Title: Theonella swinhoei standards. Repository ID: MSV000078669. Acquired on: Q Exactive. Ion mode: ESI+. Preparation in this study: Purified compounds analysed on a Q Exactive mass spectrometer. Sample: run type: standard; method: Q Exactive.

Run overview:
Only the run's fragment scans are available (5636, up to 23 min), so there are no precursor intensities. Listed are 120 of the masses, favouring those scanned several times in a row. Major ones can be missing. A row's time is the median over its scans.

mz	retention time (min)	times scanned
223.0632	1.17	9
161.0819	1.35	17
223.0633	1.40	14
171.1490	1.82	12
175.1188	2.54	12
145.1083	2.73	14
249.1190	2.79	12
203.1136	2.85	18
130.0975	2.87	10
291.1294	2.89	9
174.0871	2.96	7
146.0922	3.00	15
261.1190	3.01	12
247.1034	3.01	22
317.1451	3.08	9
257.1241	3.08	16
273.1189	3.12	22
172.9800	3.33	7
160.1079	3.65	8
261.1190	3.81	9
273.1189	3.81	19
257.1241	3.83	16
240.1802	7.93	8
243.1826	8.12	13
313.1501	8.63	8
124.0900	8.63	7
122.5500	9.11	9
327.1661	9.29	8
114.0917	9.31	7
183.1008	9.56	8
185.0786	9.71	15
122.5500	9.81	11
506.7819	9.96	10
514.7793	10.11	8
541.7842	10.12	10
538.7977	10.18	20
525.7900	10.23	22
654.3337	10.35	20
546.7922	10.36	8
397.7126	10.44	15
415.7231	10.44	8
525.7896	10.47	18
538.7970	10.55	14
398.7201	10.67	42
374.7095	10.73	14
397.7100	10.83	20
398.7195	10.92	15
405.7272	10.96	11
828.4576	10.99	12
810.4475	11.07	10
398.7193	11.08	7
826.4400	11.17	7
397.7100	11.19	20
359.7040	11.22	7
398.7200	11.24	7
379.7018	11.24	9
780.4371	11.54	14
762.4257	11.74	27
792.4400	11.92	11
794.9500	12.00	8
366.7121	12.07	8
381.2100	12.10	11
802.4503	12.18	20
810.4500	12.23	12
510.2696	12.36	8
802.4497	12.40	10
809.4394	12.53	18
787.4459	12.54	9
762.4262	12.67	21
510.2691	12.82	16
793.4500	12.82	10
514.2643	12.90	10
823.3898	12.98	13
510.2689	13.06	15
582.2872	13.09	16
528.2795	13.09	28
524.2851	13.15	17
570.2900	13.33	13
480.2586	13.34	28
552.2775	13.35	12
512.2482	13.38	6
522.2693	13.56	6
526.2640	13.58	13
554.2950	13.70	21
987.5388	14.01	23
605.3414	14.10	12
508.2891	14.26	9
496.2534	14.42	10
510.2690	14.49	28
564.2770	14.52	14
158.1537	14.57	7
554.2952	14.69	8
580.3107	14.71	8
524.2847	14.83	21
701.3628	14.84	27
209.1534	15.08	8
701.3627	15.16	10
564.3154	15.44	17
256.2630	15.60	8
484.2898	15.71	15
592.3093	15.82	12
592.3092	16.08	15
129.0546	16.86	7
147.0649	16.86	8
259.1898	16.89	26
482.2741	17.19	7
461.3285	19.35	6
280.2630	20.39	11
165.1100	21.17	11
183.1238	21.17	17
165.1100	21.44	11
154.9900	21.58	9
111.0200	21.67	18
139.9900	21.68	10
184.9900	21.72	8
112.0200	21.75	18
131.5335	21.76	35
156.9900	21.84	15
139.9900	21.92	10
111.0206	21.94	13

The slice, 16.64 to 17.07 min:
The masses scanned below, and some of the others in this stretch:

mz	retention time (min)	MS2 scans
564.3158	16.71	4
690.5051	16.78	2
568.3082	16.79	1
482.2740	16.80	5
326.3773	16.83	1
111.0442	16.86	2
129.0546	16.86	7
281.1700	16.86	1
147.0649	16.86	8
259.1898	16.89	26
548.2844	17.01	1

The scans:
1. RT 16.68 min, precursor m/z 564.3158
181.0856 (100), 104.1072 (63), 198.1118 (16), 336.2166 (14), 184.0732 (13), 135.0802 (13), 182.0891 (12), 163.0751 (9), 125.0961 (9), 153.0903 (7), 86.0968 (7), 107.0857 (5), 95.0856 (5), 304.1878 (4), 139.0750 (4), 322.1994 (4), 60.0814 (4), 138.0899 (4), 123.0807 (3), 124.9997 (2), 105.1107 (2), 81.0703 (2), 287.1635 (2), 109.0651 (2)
Fragments with one fitting formula: 104.1072 C5H14NO+, 86.0968 C5H12N+. Often a marker: 104.1072 (choline); isomers are possible. Formula: undetermined. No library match.

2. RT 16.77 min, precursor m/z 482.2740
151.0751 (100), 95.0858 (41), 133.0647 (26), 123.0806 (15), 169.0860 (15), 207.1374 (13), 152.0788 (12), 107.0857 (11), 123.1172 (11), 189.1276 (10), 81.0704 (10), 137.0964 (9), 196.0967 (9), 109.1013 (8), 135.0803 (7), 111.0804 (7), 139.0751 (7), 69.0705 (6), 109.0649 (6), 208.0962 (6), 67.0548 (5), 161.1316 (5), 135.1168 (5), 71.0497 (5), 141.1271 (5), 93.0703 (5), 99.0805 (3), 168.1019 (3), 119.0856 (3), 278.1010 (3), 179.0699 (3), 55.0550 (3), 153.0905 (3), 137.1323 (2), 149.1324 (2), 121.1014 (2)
The ion is C25H40NO8+. Confidence 0.94.
Annotated peaks:
196.0967 C10H14NO3+
189.1276 C13H17O+
169.0860 C9H13O3+
151.0751 C9H11O2+
141.1271 C9H17O+
139.0751 C8H11O2+
137.0964 C9H13O+
135.1168 C10H15+
135.0803 C9H11O+
133.0647 C9H9O+
123.1172 C9H15+
123.0806 C8H11O+
111.0804 C7H11O+
109.1013 C8H13+
109.0649 C7H9O+
107.0857 C8H11+
95.0858 C7H11+
93.0703 C7H9+
81.0704 C6H9+
71.0497 C4H7O+
69.0705 C5H9+
67.0548 C5H7+

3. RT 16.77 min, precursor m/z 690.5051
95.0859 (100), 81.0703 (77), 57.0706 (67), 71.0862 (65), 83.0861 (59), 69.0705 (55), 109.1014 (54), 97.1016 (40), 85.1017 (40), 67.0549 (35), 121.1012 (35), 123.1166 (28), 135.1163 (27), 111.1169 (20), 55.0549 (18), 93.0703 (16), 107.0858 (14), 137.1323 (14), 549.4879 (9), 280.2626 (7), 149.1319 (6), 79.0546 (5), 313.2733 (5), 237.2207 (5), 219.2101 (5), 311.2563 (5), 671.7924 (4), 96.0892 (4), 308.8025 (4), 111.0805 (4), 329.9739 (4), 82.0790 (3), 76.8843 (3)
The ion is C37H73NO8P+. Confidence 1.00. Likely class: Glycerophospholipids.
Annotated peaks:
549.4879 C35H65O4+
313.2733 C19H37O3+
137.1323 C10H17+
135.1163 C10H15+
123.1166 C9H15+
121.1012 C9H13+
111.1169 C8H15+
109.1014 C8H13+
107.0858 C8H11+
97.1016 C7H13+
95.0859 C7H11+
93.0703 C7H9+
85.1017 C6H13+
83.0861 C6H11+
81.0703 C6H9+
79.0546 C6H7+
71.0862 C5H11+
69.0705 C5H9+
67.0549 C5H7+
57.0706 C4H9+
55.0549 C4H7+

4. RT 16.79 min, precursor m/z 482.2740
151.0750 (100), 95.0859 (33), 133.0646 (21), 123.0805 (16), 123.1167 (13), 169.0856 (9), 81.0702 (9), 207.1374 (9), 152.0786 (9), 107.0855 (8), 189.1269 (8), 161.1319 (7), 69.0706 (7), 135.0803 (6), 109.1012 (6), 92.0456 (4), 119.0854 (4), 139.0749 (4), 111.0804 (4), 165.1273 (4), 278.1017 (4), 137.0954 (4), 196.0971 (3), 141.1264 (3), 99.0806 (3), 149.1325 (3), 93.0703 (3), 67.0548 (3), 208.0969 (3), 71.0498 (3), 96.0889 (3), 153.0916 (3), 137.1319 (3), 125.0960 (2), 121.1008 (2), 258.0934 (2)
The ion is C25H40NO8+. Confidence 0.94.
Annotated peaks:
169.0856 C9H13O3+
151.0750 C9H11O2+
135.0803 C9H11O+
133.0646 C9H9O+
123.1167 C9H15+
123.0805 C8H11O+
119.0854 C9H11+
109.1012 C8H13+
107.0855 C8H11+
95.0859 C7H11+
81.0702 C6H9+
69.0706 C5H9+

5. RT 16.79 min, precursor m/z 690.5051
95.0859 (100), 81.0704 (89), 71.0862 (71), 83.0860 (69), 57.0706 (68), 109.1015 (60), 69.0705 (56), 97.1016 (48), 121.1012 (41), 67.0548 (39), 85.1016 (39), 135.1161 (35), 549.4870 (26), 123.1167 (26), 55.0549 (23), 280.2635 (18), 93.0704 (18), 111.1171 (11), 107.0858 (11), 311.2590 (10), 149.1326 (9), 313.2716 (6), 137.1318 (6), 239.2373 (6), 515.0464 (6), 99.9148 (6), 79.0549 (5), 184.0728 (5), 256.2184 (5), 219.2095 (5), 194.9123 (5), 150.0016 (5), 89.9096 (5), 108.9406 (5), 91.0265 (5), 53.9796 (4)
The ion is C37H73NO8P+. Confidence 1.00. Likely class: Glycerophospholipids.
Annotated peaks:
549.4870 C35H65O4+
311.2590 C19H35O3+
280.2635 C18H34NO+
239.2373 C16H31O+
184.0728 C5H15NO4P+
149.1326 C11H17+
123.1167 C9H15+
121.1012 C9H13+
111.1171 C8H15+
109.1015 C8H13+
107.0858 C8H11+
97.1016 C7H13+
95.0859 C7H11+
93.0704 C7H9+
85.1016 C6H13+
83.0860 C6H11+
81.0704 C6H9+
79.0549 C6H7+
71.0862 C5H11+
69.0705 C5H9+
67.0548 C5H7+
57.0706 C4H9+
55.0549 C4H7+

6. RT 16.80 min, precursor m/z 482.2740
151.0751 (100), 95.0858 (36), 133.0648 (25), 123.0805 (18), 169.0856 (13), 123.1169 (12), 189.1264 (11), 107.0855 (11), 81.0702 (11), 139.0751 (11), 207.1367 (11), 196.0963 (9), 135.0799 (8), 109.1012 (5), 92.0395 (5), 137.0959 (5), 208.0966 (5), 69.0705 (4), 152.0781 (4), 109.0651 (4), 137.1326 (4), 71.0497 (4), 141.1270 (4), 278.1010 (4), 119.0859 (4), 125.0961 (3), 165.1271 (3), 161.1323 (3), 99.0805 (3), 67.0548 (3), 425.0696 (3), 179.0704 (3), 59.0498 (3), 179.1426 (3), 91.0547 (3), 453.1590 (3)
The ion is C25H40NO8+. Confidence 0.94.
Annotated peaks:
208.0966 C11H14NO3+
169.0856 C9H13O3+
151.0751 C9H11O2+
139.0751 C8H11O2+
137.1326 C10H17+
137.0959 C9H13O+
135.0799 C9H11O+
133.0648 C9H9O+
123.1169 C9H15+
123.0805 C8H11O+
109.1012 C8H13+
109.0651 C7H9O+
107.0855 C8H11+
95.0858 C7H11+
81.0702 C6H9+
69.0705 C5H9+

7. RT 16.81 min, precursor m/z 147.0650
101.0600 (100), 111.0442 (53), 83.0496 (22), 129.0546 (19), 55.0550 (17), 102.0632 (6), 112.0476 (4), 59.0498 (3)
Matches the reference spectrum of adipic acid. Formula C6H10O4, ion [M+H]+, structure O=C(O)CCCCC(=O)O.
Annotated peaks:
129.0546 C6H9O3+ (loss of H2O)
111.0442 C6H7O2+ (loss of 2 H2O)
101.0600 C5H9O2+ (loss of CH2O2)
83.0496 C5H7O+ (loss of CH2O2 + H2O)
59.0498 C3H7O+ (loss of C3H4O3)
55.0550 C4H7+ (loss of C2H4O4)

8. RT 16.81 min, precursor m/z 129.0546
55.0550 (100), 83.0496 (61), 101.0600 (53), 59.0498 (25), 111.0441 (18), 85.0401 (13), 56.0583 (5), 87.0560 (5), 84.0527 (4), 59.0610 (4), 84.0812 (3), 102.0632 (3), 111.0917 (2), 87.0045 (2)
Appears at about the same time as scan 7, and together they fit one molecule, C6H10O4, as [M+H]+ there and [M+H-H2O]+ here. That would make the ion C6H9O3+.
Annotated peaks:
111.0441 C6H7O2+ (loss of H2O)
101.0600 C5H9O2+ (loss of CO)
83.0496 C5H7O+ (loss of CH2O2)
59.0498 C3H7O+ (loss of C3H2O2)
55.0550 C4H7+ (loss of C2H2O3)

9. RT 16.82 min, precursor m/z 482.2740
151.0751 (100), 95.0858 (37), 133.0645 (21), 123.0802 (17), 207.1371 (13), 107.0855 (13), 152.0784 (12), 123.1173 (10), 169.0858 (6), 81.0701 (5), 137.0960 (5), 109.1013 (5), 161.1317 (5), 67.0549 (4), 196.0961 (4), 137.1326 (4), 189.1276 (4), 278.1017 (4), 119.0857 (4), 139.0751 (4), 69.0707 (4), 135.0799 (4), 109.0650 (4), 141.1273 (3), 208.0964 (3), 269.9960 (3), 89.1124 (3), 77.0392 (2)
The ion is C25H40NO8+. Confidence 0.94.
Annotated peaks:
169.0858 C9H13O3+
151.0751 C9H11O2+
137.0960 C9H13O+
133.0645 C9H9O+
123.1173 C9H15+
123.0802 C8H11O+
109.1013 C8H13+
107.0855 C8H11+
95.0858 C7H11+
81.0701 C6H9+
67.0549 C5H7+

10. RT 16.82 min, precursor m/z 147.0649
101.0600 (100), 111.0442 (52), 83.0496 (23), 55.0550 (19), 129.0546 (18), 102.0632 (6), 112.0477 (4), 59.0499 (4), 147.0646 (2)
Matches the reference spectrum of adipic acid. Formula C6H10O4, ion [M+H]+, structure O=C(O)CCCCC(=O)O. Regioisomers cannot be ruled out by MS2.
Annotated peaks:
147.0646 C6H11O4+ (precursor)
129.0546 C6H9O3+ (loss of H2O)
111.0442 C6H7O2+ (loss of 2 H2O)
101.0600 C5H9O2+ (loss of CH2O2)
83.0496 C5H7O+ (loss of CH2O2 + H2O)
59.0499 C3H7O+ (loss of C3H4O3)
55.0550 C4H7+ (loss of C2H4O4)

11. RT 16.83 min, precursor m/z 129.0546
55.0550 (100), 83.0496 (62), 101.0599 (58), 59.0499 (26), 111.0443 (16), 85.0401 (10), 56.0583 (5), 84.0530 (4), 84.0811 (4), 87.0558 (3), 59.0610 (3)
Appears at about the same time as scan 7, and together they fit one molecule, C6H10O4, as [M+H]+ there and [M+H-H2O]+ here. That would make the ion C6H9O3+.
Annotated peaks:
111.0443 C6H7O2+ (loss of H2O)
101.0599 C5H9O2+ (loss of CO)
83.0496 C5H7O+ (loss of CH2O2)
59.0499 C3H7O+ (loss of C3H2O2)
55.0550 C4H7+ (loss of C2H2O3)

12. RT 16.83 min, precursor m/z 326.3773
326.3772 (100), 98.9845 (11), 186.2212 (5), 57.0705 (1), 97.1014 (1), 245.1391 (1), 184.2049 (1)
Tentative composition C22H48N+.

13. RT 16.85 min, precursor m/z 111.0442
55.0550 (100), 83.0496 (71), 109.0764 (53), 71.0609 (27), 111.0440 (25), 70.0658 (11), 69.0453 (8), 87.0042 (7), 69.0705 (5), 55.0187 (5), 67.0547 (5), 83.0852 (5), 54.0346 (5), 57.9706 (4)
Elutes with scan 7, and together they fit one molecule, C6H10O4, as [M+H]+ there and [M+H-2H2O]+ here. Going by this scan only: Mass differences fit CO to 83.0496. Fragments with one fitting formula: 83.0496 C5H7O+, 69.0453 C3H5N2+, 67.0547 C5H7+, 55.0550 C4H7+, 55.0187 C3H3O+. Formula: undetermined. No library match.

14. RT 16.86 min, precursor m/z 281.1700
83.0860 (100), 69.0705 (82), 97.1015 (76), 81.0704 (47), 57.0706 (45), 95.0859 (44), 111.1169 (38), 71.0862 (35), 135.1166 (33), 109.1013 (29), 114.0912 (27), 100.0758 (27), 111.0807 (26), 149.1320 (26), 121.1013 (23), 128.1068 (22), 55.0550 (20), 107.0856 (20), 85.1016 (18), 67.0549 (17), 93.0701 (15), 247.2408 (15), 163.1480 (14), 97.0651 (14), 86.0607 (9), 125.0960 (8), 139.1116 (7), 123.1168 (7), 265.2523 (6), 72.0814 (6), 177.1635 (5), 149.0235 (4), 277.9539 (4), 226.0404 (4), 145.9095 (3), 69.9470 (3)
Fragments with one fitting formula: 163.1480 C12H19+, 135.1166 C10H15+, 123.1168 C9H15+, 121.1013 C9H13+, 111.1169 C8H15+, 111.0807 C7H11O+, 109.1013 C8H13+, 107.0856 C8H11+, 100.0758 C5H10NO+, 97.1015 C7H13+, 97.0651 C6H9O+, 95.0859 C7H11+, 93.0701 C7H9+, 86.0607 C4H8NO+, 85.1016 C6H13+, 83.0860 C6H11+, 81.0704 C6H9+, 72.0814 C4H10N+, 71.0862 C5H11+, 69.0705 C5H9+, 67.0549 C5H7+, 57.0706 C4H9+, 55.0550 C4H7+. Tentative formulas, best first: C11H25N2O6+ 0.39. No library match.

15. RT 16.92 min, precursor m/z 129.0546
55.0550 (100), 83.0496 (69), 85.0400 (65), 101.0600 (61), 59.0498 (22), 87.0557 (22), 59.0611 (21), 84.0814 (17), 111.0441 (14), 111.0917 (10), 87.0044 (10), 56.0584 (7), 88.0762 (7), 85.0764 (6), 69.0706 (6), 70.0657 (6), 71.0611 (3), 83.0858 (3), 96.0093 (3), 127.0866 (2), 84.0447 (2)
Comes out with scan 7, and together they fit one molecule, C6H10O4, as [M+H]+ there and [M+H-H2O]+ here. The ion is then C6H9O3+.
Annotated peaks:
111.0441 C6H7O2+ (loss of H2O)
101.0600 C5H9O2+ (loss of CO)
83.0496 C5H7O+ (loss of CH2O2)
59.0498 C3H7O+ (loss of C3H2O2)
55.0550 C4H7+ (loss of C2H2O3)

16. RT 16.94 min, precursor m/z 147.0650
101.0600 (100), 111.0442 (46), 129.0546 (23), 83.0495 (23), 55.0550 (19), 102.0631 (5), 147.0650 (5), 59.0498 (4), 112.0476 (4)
C6H10O4, seen as [M+H]+. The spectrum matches adipic acid, O=C(O)CCCCC(=O)O (MSI level 2). Isomers are not excluded. (Lipids and lipid-like molecules > Fatty Acyls).
Annotated peaks:
147.0650 C6H11O4+ (precursor)
129.0546 C6H9O3+ (loss of H2O)
111.0442 C6H7O2+ (loss of 2 H2O)
101.0600 C5H9O2+ (loss of CH2O2)
83.0495 C5H7O+ (loss of CH2O2 + H2O)
59.0498 C3H7O+ (loss of C3H4O3)
55.0550 C4H7+ (loss of C2H4O4)

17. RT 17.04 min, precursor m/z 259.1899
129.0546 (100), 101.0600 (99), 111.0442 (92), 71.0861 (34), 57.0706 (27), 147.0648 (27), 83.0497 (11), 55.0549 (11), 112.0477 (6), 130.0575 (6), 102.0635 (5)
Likely Mono(2-ethylhexyl) adipate, CCCCC(CC)COC(=O)CCCCC(=O)O or a close isomer (C14H26O4, [M+H]+). Confidence 0.83. Likely class: Fatty Acyls.
Ranked candidates for C14H26O4 [M+H]+:
Mono(2-ethylhexyl) adipate, CCCCC(CC)COC(=O)CCCCC(=O)O: 40%
Diisobutyl adipate, CC(C)COC(=O)CCCCC(=O)OCC(C)C: 4%
none of these: 56%
Annotated peaks:
147.0648 C6H11O4+
129.0546 C6H9O3+
111.0442 C6H7O2+
101.0600 C5H9O2+
83.0497 C5H7O+
71.0861 C5H11+
57.0706 C4H9+
55.0549 C4H7+

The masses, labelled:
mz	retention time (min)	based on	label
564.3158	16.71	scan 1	unknown
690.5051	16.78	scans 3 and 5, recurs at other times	C37H73NO8P+ (perhaps background, or a peak's tail)
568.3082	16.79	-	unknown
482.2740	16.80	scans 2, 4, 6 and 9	C25H40NO8+
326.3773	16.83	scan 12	tentatively C22H48N+
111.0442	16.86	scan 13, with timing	probably [M+H-2H2O]+ of the molecule that gives 147.0649 (putatively adipic acid)
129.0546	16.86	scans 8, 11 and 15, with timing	probably [M+H-H2O]+ of the molecule that gives 147.0649 (putatively adipic acid)
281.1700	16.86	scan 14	unknown
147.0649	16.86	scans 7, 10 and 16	putatively adipic acid, C6H10O4 [M+H]+
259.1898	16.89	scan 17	likely Mono(2-ethylhexyl) adipate or an isomer, C14H26O4 [M+H]+, usually a lab contaminant
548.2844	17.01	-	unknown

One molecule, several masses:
- At 16.86 min, 3 masses probably come from one molecule, putatively adipic acid (C6H10O4): 147.0649 [M+H]+, 129.0546 [M+H-H2O]+ and 111.0442 [M+H-2H2O]+.